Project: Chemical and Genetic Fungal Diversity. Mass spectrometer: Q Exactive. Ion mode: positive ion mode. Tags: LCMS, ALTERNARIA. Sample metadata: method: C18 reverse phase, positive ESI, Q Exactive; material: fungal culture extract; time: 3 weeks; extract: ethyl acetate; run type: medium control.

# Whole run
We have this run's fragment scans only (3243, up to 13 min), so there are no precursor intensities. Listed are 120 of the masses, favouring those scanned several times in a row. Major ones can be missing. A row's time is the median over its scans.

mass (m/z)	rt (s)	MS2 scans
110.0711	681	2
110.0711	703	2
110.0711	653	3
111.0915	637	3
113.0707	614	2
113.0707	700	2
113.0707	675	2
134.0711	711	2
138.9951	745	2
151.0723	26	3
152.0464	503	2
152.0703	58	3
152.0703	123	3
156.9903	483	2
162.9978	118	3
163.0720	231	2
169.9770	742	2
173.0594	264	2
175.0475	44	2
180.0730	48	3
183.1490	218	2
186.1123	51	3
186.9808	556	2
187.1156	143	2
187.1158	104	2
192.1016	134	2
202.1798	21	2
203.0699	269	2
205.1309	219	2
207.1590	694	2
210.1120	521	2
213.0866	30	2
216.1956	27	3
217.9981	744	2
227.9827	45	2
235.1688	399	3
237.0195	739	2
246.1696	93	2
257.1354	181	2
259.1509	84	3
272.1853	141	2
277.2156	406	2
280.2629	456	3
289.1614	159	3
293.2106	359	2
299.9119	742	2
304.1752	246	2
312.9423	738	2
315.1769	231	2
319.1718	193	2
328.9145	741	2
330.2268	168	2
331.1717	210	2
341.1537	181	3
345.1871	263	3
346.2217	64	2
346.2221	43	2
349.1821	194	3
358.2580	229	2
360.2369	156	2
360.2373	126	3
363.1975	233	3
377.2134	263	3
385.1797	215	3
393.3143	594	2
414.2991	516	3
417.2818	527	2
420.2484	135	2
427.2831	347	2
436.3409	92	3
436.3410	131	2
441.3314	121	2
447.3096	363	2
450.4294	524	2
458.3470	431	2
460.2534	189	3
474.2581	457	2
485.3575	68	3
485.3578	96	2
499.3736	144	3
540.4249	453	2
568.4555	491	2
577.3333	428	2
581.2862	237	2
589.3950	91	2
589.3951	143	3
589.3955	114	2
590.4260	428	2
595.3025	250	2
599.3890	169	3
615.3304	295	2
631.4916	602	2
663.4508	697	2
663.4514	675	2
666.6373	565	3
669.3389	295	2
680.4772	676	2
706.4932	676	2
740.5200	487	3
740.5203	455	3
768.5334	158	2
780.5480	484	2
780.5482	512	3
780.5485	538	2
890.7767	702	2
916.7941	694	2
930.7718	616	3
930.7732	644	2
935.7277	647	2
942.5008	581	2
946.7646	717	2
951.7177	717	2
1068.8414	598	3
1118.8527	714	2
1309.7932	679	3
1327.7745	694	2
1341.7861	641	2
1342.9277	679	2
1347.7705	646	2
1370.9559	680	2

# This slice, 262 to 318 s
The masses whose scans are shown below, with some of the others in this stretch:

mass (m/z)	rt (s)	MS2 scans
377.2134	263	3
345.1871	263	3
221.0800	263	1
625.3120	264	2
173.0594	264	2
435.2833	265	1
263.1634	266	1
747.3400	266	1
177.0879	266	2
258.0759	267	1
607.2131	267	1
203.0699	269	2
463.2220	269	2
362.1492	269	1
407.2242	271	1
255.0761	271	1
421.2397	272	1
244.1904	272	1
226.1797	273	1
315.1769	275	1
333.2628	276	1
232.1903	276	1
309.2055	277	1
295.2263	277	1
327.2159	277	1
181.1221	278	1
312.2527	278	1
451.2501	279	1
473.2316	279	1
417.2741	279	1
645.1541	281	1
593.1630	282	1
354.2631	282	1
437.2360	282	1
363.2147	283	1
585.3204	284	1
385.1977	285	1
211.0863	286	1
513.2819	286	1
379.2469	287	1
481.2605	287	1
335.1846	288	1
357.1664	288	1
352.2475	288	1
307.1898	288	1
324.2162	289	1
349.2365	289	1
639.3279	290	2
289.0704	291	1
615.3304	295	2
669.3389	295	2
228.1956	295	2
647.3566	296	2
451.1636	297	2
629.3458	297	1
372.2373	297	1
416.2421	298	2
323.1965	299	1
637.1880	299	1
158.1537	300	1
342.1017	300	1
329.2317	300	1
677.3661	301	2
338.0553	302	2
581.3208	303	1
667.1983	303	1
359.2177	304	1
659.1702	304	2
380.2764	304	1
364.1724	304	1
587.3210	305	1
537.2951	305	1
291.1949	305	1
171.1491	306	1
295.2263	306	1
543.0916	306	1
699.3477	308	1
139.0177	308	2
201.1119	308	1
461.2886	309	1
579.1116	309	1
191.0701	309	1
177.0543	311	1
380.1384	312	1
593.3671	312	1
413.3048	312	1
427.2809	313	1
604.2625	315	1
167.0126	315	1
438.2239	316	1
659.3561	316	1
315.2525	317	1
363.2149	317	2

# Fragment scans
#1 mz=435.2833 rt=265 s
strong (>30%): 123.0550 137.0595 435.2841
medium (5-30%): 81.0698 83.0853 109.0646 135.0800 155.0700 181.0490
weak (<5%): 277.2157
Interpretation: Tentative formulas, best first: C24H39N2O5+ 0.24. By mass alone: 155.0700 C8H11O3+, 137.0595 C8H9O2+, 135.0800 C9H11O+, 123.0550 C6H7N2O+, 109.0646 C7H9O+, 83.0853 C6H11+, 81.0698 C6H9+.

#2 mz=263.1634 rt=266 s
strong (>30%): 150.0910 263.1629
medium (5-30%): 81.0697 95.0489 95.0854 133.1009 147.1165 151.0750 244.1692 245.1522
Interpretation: Ion formula C16H23O3+; adduct and structure open.
Peaks:
m/z 81.0697 C6H9+ (C10H14O3 lost)
m/z 95.0489 C6H7O+ (C10H16O2 lost)
m/z 95.0854 C7H11+ (C9H12O3 lost)
m/z 133.1009 C10H13+ (C6H10O3 lost)
m/z 147.1165 C11H15+ (C5H8O3 lost)
m/z 151.0750 C9H11O2+ (C7H12O lost)
m/z 263.1629 C16H23O3+ precursor
Structure candidates for C16H24O4 [M+H-H2O]+, most likely first:
CC1CCCC=CC2CC(O)CC2C(O)C=CC(=O)O1 (0.28)
something else (0.72)

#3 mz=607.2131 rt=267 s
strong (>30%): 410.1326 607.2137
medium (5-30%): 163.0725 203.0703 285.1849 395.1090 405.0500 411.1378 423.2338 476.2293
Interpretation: C31H36NaO11+; most likely C31H36O11 as [M+Na]+. No structure assigned. Likely class: Furanoid lignans.
Peaks:
m/z 163.0725 C8H12NaO2+
m/z 203.0703 C12H11O3+
m/z 285.1849 C19H25O2+
m/z 395.1090 C20H20NaO7+
m/z 410.1326 C21H23NaO7+•
m/z 607.2137 C31H36NaO11+ precursor
Structure candidates for C31H36O11 [M+Na]+, most likely first:
Hedyotol C, COc1cc(C(O)C(CO)Oc2c(OC)cc(C3OCC4C(c5ccc(O)c(OC)c5)OCC34)cc2OC)ccc1O (0.13)
buddlenol B, COc1cc(C(O)C(CO)Oc2c(OC)cc(C3Oc4c(OC)cc(C=CCO)cc4C3CO)cc2OC)ccc1O (0.11)
COc1cc(C(O)C(CO)Oc2c(OC)cc(C3OC(c4ccc(O)c(OC)c4)C4COCC34)cc2OC)ccc1O (0.07)
COc1cc(C(O)C(OC)Oc2c(OC)cc(C3OCC4C(c5ccc(O)c(OC)c5)OCC34)cc2OC)ccc1O (0.06)
Ficusesquilignan A, COc1cc(C(O)C(CO)Oc2ccc(C3OCC4C(c5cc(OC)c(O)c(OC)c5)OCC34)cc2OC)ccc1O (0.05)
something else (0.58)

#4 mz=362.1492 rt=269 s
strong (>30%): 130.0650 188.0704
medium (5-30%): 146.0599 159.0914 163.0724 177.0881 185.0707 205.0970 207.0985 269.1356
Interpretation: [M+H]+ of C21H19N3O3. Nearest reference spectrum Indole-3-acetyl-L-tryptophan, O=C(Cc1c[nH]c2ccccc12)NC(Cc1c[nH]c2ccccc12)C(=O)O; the fit is partial, so an isomer is as likely. Compound class: Organic acids and derivatives > Carboxylic acids and derivatives.
Peaks:
m/z 130.0650 C9H8N+
m/z 146.0599 C9H8NO+
m/z 159.0914 C10H11N2+
m/z 185.0707 C11H9N2O+ (C10H11NO2 lost)
m/z 188.0704 C11H10NO2+ (C10H10N2O lost)
m/z 205.0970 C11H13N2O2+ (C10H7NO lost)

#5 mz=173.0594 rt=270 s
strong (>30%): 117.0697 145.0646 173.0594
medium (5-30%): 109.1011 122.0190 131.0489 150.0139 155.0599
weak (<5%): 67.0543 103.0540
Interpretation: Ion formula C11H9O2+; adduct and structure open.
Peaks:
m/z 103.0540 C8H7+ (C3H2O2 lost)
m/z 117.0697 C9H9+ (C2O2 lost)
m/z 131.0489 C9H7O+ (C2H2O lost)
m/z 145.0646 C10H9O+ (CO lost)
m/z 173.0594 C11H9O2+ precursor

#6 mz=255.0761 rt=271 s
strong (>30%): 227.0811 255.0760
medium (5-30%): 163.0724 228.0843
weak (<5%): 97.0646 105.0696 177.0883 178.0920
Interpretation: C14H11N2O3+; most likely C14H10N2O3 as [M+H]+. No structure assigned.
Peaks:
m/z 227.0811 C13H11N2O2+ (CO lost)
m/z 255.0760 C14H11N2O3+ precursor
Structure candidates for C14H10N2O3 [M+H]+, most likely first:
9H-Pyrido(3,4-b)indole-3-carboxylic acid, 1-acetyl-, CC(=O)c1nc(C(=O)O)cc2c1[nH]c1ccccc12 (0.29)
5-methyl-4-oxo-1H-1,10-phenanthroline-2-carboxylic acid, Cc1cc2cccnc2c2[nH]c(C(=O)O)cc(=O)c12 (0.04)
something else (0.67)

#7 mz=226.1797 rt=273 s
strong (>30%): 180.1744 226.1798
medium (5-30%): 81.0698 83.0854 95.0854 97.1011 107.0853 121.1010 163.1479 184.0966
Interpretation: Ion formula C13H24NO2+; adduct and structure open.
Peaks:
m/z 81.0698 C6H9+ (C7H15NO2 lost)
m/z 83.0854 C6H11+ (C7H13NO2 lost)
m/z 95.0854 C7H11+ (C6H13NO2 lost)
m/z 97.1011 C7H13+ (C6H11NO2 lost)
m/z 107.0853 C8H11+ (C5H13NO2 lost)
m/z 121.1010 C9H13+ (C4H11NO2 lost)
m/z 163.1479 C12H19+ (CH5NO2 lost)
m/z 180.1744 C12H22N+ (CH2O2 lost)
m/z 226.1798 C13H24NO2+ precursor

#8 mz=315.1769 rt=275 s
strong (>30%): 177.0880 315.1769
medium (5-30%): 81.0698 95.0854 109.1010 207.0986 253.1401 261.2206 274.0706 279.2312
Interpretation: By mass alone: 109.1010 C8H13+, 95.0854 C7H11+, 81.0698 C6H9+.

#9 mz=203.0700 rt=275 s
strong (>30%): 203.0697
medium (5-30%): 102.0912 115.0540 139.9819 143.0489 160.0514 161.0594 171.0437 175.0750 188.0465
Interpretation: Ion formula C12H11O3+; adduct and structure open.
Peaks:
m/z 115.0540 C9H7+ (C3H4O3 lost)
m/z 143.0489 C10H7O+ (C2H4O2 lost)
m/z 160.0514 C10H8O2+•
m/z 161.0594 C10H9O2+ (C2H2O lost)
m/z 171.0437 C11H7O2+ (CH4O lost)
m/z 175.0750 C11H11O2+ (CO lost)
m/z 188.0465 C11H8O3+•
m/z 203.0697 C12H11O3+ precursor
Structure candidates for C12H12O4 [M+H-H2O]+, most likely first:
Feruperic acid, COc1cc(C=CC=CC(=O)O)ccc1O (0.10)
Niveoglaucin A, COc1c(O)cccc1C=CC=CC(=O)O (0.07)
something else (0.83)

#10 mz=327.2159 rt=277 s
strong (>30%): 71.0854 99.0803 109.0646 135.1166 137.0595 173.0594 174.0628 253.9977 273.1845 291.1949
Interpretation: C18H31O5+; most likely C18H30O5 as [M+H]+. No structure assigned.
Peaks:
m/z 71.0854 C5H11+
m/z 99.0803 C6H11O+
m/z 109.0646 C7H9O+
m/z 135.1166 C10H15+ (C8H16O5 lost)
m/z 137.0595 C8H9O2+ (C10H22O3 lost)
m/z 173.0594 C11H9O2+
m/z 273.1845 C18H25O2+ (3 H2O lost)
m/z 291.1949 C18H27O3+ (2 H2O lost)

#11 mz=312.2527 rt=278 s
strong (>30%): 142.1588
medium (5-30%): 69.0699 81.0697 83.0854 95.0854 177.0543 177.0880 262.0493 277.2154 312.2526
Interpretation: Ion formula C18H34NO3+; adduct and structure open.
Peaks:
m/z 69.0699 C5H9+
m/z 81.0697 C6H9+
m/z 83.0854 C6H11+
m/z 95.0854 C7H11+
m/z 142.1588 C9H20N+ (C9H14O3 lost)
m/z 277.2154 C18H29O2+ (H2O + NH3 lost)
m/z 312.2526 C18H34NO3+ precursor

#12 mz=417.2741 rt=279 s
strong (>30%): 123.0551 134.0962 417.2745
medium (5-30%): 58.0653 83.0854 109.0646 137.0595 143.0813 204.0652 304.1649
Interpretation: Tentative formulas, best first: C24H37N2O4+ 0.76. Top candidate: [M+H]+ of C24H36N2O4. If C24H37N2O4+: fragment formulas: 204.0652 C11H10NO3+, 143.0813 C6H11N2O2+, 137.0595 C8H9O2+, 134.0962 C9H12N+, 123.0551 C6H7N2O+, 109.0646 C7H9O+, 83.0854 C6H11+, 58.0653 C3H8N+.

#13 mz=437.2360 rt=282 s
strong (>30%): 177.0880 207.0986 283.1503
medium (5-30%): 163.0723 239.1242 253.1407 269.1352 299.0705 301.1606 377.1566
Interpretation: No annotation.

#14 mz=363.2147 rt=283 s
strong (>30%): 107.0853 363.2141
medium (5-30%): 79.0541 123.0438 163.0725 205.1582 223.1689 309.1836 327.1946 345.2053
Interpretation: C21H31O5+; most likely C21H30O5 as [M+H]+. No structure assigned. This scan alone may not settle the call.
Peaks:
m/z 79.0541 C6H7+
m/z 107.0853 C8H11+
m/z 123.0438 C7H7O2+
m/z 205.1582 C14H21O+ (C7H10O4 lost)
m/z 223.1689 C14H23O2+ (C7H8O3 lost)
m/z 309.1836 C21H25O2+ (3 H2O lost)
m/z 327.1946 C21H27O3+ (2 H2O lost)
m/z 345.2053 C21H29O4+ (H2O lost)
m/z 363.2141 C21H31O5+ precursor

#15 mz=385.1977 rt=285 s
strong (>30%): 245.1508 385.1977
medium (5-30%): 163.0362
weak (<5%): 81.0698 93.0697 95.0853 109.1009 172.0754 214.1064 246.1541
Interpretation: Appears at about the same time as scan 14, and the two masses fit one molecule, C21H30O5, as [M+H]+ there and [M+Na]+ here. That would make the ion C21H30NaO5+.
Peaks:
m/z 81.0698 C6H9+
m/z 93.0697 C7H9+
m/z 109.1009 C8H13+
m/z 163.0362 C7H8NaO3+
m/z 245.1508 C14H22NaO2+ (C7H8O3 lost)
m/z 385.1977 C21H30NaO5+ precursor
Structure candidates for C21H30O5 [M+Na]+, most likely first:
Talarolutin A, CC1CC(=O)C2=C(O1)OC1(C)CCC3C(C)(C)C(O)CC(=O)C3(C)C1C2 (0.06)
CC1CC(=O)C2=C(O1)OC1(C)CCC3(O)C(C)(C)CCC(=O)C3(C)C1C2 (0.04)
something else (0.90)

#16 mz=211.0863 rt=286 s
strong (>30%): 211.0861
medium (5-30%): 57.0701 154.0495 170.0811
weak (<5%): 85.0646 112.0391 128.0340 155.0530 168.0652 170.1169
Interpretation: Best ion formula, uncertain: C13H11N2O+. This spectrum alone may not be enough to confirm it.

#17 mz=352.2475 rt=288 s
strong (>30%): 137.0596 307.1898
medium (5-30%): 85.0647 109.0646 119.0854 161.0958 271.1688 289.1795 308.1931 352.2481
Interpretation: C20H34NO4+; most likely C20H30O4 as [M+NH4]+. No structure assigned.
Peaks:
m/z 85.0647 C5H9O+
m/z 109.0646 C7H9O+
m/z 119.0854 C9H11+
m/z 137.0596 C8H9O2+
m/z 161.0958 C11H13O+ (C9H21NO3 lost)
m/z 271.1688 C18H23O2+
m/z 289.1795 C18H25O3+
m/z 307.1898 C18H27O4+ (C2H7N lost)
m/z 352.2481 C20H34NO4+ precursor

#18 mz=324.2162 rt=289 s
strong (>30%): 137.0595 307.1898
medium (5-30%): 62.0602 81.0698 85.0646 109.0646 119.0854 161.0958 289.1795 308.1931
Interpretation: Ion formula C18H30NO4+; adduct and structure open.
Peaks:
m/z 81.0698 C6H9+
m/z 85.0646 C5H9O+
m/z 109.0646 C7H9O+
m/z 119.0854 C9H11+
m/z 137.0595 C8H9O2+ (C10H21NO2 lost)
m/z 161.0958 C11H13O+ (C7H17NO3 lost)
m/z 289.1795 C18H25O3+ (H2O + NH3 lost)
m/z 307.1898 C18H27O4+ (NH3 lost)

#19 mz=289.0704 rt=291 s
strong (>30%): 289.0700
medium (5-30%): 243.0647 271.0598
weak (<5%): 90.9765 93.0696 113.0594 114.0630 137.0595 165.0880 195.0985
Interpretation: Ion formula C15H13O6+; adduct and structure open.
Peaks:
m/z 93.0696 C7H9+ (C8H4O6 lost)
m/z 137.0595 C8H9O2+ (C7H4O4 lost)
m/z 243.0647 C14H11O4+ (CH2O2 lost)
m/z 271.0598 C15H11O5+ (H2O lost)
m/z 289.0700 C15H13O6+ precursor

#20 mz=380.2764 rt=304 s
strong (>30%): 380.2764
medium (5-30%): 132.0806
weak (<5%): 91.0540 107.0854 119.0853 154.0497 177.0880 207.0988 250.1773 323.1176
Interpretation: A weak lead: NAE 18:1;O2, C20H39NO4, [M+Na]+. This ion alone may not settle the call.
Peaks:
m/z 91.0540 C7H7+
m/z 107.0854 C8H11+
m/z 119.0853 C9H11+
m/z 132.0806 C9H10N+
m/z 177.0880 C9H14NaO2+
m/z 207.0988 C10H16NaO3+ (C10H23NO lost)
m/z 250.1773 C13H25NNaO2+ (C7H14O2 lost)
m/z 380.2764 C20H39NNaO4+ precursor

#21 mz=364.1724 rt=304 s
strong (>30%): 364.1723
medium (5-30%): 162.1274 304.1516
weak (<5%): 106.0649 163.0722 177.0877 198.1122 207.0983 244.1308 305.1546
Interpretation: C17H27NNaO6+; most likely C17H27NO6 as [M+Na]+. No structure assigned. This scan alone may not settle the call.
Peaks:
m/z 106.0649 C7H8N+
m/z 162.1274 C11H16N+
m/z 163.0722 C8H12NaO2+
m/z 177.0877 C9H14NaO2+ (C8H13NO4 lost)
m/z 198.1122 C10H16NO3+ (C7H11NaO3 lost)
m/z 207.0983 C10H16NaO3+ (C7H11NO3 lost)
m/z 244.1308 C13H19NNaO2+ (C4H8O4 lost)
m/z 304.1516 C15H23NNaO4+ (C2H4O2 lost)
m/z 364.1723 C17H27NNaO6+ precursor

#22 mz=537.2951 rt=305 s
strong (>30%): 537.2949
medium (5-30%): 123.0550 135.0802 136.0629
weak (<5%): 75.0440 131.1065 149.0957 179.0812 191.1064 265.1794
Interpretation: Best ion formula, uncertain: C31H41N2O6+.
Peaks:
m/z 75.0440 C3H7O2+
m/z 123.0550 C6H7N2O+
m/z 131.1065 C7H15O2+
m/z 135.0802 C9H11O+
m/z 136.0629 C7H8N2O+•
m/z 149.0957 C10H13O+
m/z 179.0812 C9H11N2O2+
m/z 191.1064 C12H15O2+
m/z 265.1794 C16H25O3+
m/z 537.2949 C31H41N2O6+ precursor

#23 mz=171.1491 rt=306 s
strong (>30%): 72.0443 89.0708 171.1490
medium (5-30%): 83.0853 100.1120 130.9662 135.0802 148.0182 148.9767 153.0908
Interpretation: C9H19N2O+; most likely C9H18N2O as [M+H]+. No structure assigned.
Peaks:
m/z 72.0443 C3H6NO+ (C6H13N lost)
m/z 83.0853 C6H11+ (C3H8N2O lost)
m/z 89.0708 C3H9N2O+ (C6H10 lost)
m/z 100.1120 C6H14N+ (C3H5NO lost)
m/z 171.1490 C9H19N2O+ precursor

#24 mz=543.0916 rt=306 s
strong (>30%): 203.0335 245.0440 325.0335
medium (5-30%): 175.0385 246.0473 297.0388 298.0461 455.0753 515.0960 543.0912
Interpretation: C29H19O11+; most likely C29H18O11 as [M+H]+. No structure assigned.
Peaks:
m/z 175.0385 C10H7O3+
m/z 203.0335 C11H7O4+
m/z 245.0440 C13H9O5+
m/z 297.0388 C16H9O6+
m/z 298.0461 C16H10O6+•
m/z 325.0335 C17H9O7+
m/z 455.0753 C26H15O8+ (C3H4O3 lost)
m/z 515.0960 C28H19O10+ (CO lost)
m/z 543.0912 C29H19O11+ precursor

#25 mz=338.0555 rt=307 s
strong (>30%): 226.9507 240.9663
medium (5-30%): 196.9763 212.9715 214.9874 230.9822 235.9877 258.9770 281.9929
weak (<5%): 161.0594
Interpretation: Reads as inorganic or metal-containing ion.

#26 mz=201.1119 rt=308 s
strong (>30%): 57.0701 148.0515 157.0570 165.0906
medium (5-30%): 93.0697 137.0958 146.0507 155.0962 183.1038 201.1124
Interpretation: C10H17O4+; most likely C10H16O4 as [M+H]+. No structure assigned.

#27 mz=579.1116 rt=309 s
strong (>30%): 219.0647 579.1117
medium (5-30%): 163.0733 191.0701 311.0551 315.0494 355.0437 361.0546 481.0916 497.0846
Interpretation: C29H23O13+; most likely C29H22O13 as [M+H]+. No structure assigned.
Peaks:
m/z 191.0701 C11H11O3+
m/z 219.0647 C12H11O4+
m/z 311.0551 C17H11O6+
m/z 315.0494 C16H11O7+
m/z 355.0437 C18H11O8+
m/z 361.0546 C17H13O9+
m/z 481.0916 C28H17O8+
m/z 497.0846 C28H17O9+
m/z 579.1117 C29H23O13+ precursor

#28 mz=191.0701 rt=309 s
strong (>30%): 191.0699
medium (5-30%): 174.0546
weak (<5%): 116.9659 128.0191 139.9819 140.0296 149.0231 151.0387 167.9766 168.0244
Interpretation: Best ion formula, uncertain: C11H11O3+. This scan alone may not settle the call.

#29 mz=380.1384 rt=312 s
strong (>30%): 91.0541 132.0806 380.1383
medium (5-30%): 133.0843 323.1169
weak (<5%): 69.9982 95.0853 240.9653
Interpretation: [M+H]+ of C24H17N3O2, probably Benzomalvin B, CN1C(=O)c2ccccc2-n2c(nc3ccccc3c2=O)C1=Cc1ccccc1. Likely class: Pyrimidodiazepines.
Peaks:
m/z 91.0541 C7H7+ benzyl/tropylium
m/z 132.0806 C9H10N+
m/z 323.1169 C22H15N2O+ (C2H3NO lost)
m/z 380.1383 C24H18N3O2+ precursor
Structure candidates for C24H17N3O2 [M+H]+, most likely first:
Benzomalvin B, CN1C(=O)c2ccccc2-n2c(nc3ccccc3c2=O)C1=Cc1ccccc1 (0.71)
something else (0.29)

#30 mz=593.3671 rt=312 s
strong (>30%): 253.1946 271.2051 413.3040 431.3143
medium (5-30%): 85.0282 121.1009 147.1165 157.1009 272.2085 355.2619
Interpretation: Tentatively CC1C2C(CC3C4CC=C5CC(O)CCC5(C)C4CCC32C)OC12CCC(C)(COC1OC(CO)C(O)C(O)C1O)O2 or a related isomer (C33H52O9, [M+H]+). Likely class: Steroids and steroid derivatives.
Peaks:
m/z 85.0282 C4H5O2+
m/z 121.1009 C9H13+
m/z 147.1165 C11H15+
m/z 157.1009 C12H13+
m/z 253.1946 C19H25+
m/z 271.2051 C19H27O+
m/z 355.2619 C24H35O2+
m/z 413.3040 C27H41O3+ (C6H12O6 lost)
m/z 431.3143 C27H43O4+ (C6H10O5 lost)

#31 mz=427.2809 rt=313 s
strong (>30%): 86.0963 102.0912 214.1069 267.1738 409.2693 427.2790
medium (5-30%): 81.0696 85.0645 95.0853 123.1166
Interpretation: Tentative formulas, best first: C22H39N2O6+ 0.64. Top candidate: [M+H]+ of C22H38N2O6. If C22H39N2O6+: fragment formulas: 409.2693 C22H37N2O5+, 267.1738 C19H23O+, 214.1069 C10H16NO4+, 123.1166 C9H15+, 102.0912 C5H12NO+, 95.0853 C7H11+, 86.0963 C5H12N+, 85.0645 C5H9O+, 81.0696 C6H9+. Neutral losses: H2O to 409.2693.

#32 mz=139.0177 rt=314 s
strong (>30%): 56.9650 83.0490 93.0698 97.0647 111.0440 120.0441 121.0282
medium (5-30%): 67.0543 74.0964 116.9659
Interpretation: Probably not a sample metabolite as such: calcium adduct ion, CaC4H7N2O+. This scan alone may not settle the call.

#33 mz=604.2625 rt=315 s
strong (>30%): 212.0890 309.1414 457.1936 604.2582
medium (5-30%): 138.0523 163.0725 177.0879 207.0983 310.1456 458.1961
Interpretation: C31H39N3NaO8+; most likely C31H39N3O8 as [M+Na]+. No structure assigned.
Peaks:
m/z 138.0523 C5H9NNaO2+
m/z 163.0725 C8H12NaO2+
m/z 177.0879 C9H14NaO2+
m/z 207.0983 C10H16NaO3+
m/z 212.0890 C8H15NNaO4+
m/z 309.1414 C13H22N2NaO5+
m/z 457.1936 C22H30N2NaO7+ (C9H9NO lost)
m/z 604.2582 C31H39N3NaO8+ precursor

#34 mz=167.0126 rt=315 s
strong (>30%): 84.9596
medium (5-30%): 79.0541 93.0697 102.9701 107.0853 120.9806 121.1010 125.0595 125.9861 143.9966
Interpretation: Reads as inorganic or metal-containing ion.

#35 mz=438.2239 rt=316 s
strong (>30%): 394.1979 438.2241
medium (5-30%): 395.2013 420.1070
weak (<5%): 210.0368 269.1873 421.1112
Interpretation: C24H33NNaO5+; most likely C24H33NO5 as [M+Na]+. No structure assigned.
Peaks:
m/z 210.0368 C7H9NNaO5+
m/z 269.1873 C17H26NaO+ (C7H7NO4 lost)
m/z 394.1979 C22H29NNaO4+ (C2H4O lost)
m/z 438.2241 C24H33NNaO5+ precursor

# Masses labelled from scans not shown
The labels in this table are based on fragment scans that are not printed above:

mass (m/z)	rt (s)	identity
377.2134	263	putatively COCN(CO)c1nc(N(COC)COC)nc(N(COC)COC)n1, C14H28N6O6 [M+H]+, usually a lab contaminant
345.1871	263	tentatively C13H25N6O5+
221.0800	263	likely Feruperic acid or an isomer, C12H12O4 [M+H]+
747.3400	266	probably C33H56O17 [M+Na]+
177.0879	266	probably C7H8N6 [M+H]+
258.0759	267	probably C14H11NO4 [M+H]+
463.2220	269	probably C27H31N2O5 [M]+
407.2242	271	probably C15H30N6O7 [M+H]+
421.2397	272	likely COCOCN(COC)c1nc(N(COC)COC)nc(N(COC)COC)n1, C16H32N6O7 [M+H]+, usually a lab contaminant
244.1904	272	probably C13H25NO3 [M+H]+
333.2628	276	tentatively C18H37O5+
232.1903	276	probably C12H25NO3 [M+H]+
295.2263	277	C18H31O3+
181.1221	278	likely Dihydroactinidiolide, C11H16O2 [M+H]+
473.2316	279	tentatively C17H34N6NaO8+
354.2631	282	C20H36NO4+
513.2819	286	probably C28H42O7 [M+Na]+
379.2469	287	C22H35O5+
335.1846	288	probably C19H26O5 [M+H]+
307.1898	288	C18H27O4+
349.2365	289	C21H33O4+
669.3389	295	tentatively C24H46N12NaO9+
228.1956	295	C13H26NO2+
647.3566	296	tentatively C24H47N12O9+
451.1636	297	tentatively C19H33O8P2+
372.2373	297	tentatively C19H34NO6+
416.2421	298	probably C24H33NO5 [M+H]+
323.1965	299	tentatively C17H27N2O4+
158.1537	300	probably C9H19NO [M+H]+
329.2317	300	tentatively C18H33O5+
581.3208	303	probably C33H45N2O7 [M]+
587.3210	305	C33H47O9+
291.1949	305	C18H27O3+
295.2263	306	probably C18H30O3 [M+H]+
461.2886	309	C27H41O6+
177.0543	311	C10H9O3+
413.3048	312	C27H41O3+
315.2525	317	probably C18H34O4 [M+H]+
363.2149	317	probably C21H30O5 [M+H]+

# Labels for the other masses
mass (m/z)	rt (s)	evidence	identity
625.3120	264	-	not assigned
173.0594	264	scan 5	C11H9O2+
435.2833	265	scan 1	not assigned
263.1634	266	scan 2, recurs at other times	C16H23O3+ (perhaps background, or a peak's tail)
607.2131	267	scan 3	probably C31H36O11 [M+Na]+
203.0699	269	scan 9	C12H11O3+
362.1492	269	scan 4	tentatively Indole-3-acetyl-L-tryptophan or an isomer, C21H19N3O3 [M+H]+
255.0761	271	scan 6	probably C14H10N2O3 [M+H]+
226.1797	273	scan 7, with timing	probably [M+H-H2O]+ of the molecule that gives 244.1904 (C13H25NO3)
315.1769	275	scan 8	not assigned
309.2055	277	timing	probably [M+H-H2O]+ of the molecule that gives 327.2159 (C18H30O5)
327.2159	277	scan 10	probably C18H30O5 [M+H]+
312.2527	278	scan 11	C18H34NO3+
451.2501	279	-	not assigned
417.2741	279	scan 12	not assigned
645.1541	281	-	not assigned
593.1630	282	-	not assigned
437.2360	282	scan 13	not assigned
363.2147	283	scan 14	probably C21H30O5 [M+H]+
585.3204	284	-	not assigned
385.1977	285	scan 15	C21H30NaO5+
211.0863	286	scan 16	tentatively C13H11N2O+
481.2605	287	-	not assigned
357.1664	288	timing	probably [M+Na]+ of the molecule that gives 335.1846 (C19H26O5)
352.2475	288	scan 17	probably C20H30O4 [M+NH4]+
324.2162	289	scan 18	C18H30NO4+
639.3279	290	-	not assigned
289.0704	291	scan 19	C15H13O6+
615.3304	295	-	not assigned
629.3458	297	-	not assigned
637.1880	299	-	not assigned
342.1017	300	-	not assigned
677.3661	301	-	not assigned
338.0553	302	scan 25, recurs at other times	probably an inorganic or metal-containing ion (perhaps background, or a peak's tail)
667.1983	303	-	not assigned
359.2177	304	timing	probably [M+NH4]+ of the molecule that gives 364.1724 (C17H27NO6)
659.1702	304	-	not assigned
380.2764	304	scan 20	tentatively NAE 18:1;O2, C20H39NO4 [M+Na]+
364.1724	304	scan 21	probably C17H27NO6 [M+Na]+
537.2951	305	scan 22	tentatively C31H41N2O6+
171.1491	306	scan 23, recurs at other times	probably C9H18N2O [M+H]+ (perhaps background, or a peak's tail)
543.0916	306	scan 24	probably C29H18O11 [M+H]+
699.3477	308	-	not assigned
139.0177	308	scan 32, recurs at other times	probably a calcium adduct ion (perhaps background, or a peak's tail)
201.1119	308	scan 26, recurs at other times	probably C10H16O4 [M+H]+ (perhaps background, or a peak's tail)
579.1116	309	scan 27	probably C29H22O13 [M+H]+
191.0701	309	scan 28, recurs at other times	tentatively C11H11O3+ (perhaps background, or a peak's tail)
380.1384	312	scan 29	likely Benzomalvin B, C24H17N3O2 [M+H]+
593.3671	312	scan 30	tentatively CC1C2C(CC3C4CC=C5CC(O)CCC5(C)C4CCC32C)OC12CCC(C)(COC1OC(CO)C(O)C(O)C1O)O2 or an isomer, C33H52O9 [M+H]+
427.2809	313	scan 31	not assigned
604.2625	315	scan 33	probably C31H39N3O8 [M+Na]+
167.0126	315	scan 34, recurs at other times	probably an inorganic or metal-containing ion (perhaps background, or a peak's tail)
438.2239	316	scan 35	probably C24H33NO5 [M+Na]+
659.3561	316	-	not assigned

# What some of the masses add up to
- At 272 s, 2 masses probably come from one molecule, C13H25NO3: 244.1904 [M+H]+ and 226.1797 [M+H-H2O]+.
- At 277 s, 2 masses probably come from one molecule, C18H30O5: 327.2159 [M+H]+ and 309.2055 [M+H-H2O]+.
- At 288 s, 2 masses probably come from one molecule, C19H26O5: 335.1846 [M+H]+ and 357.1664 [M+Na]+.
- At 304 s, 2 masses probably come from one molecule, C17H27NO6: 364.1724 [M+Na]+ and 359.2177 [M+NH4]+.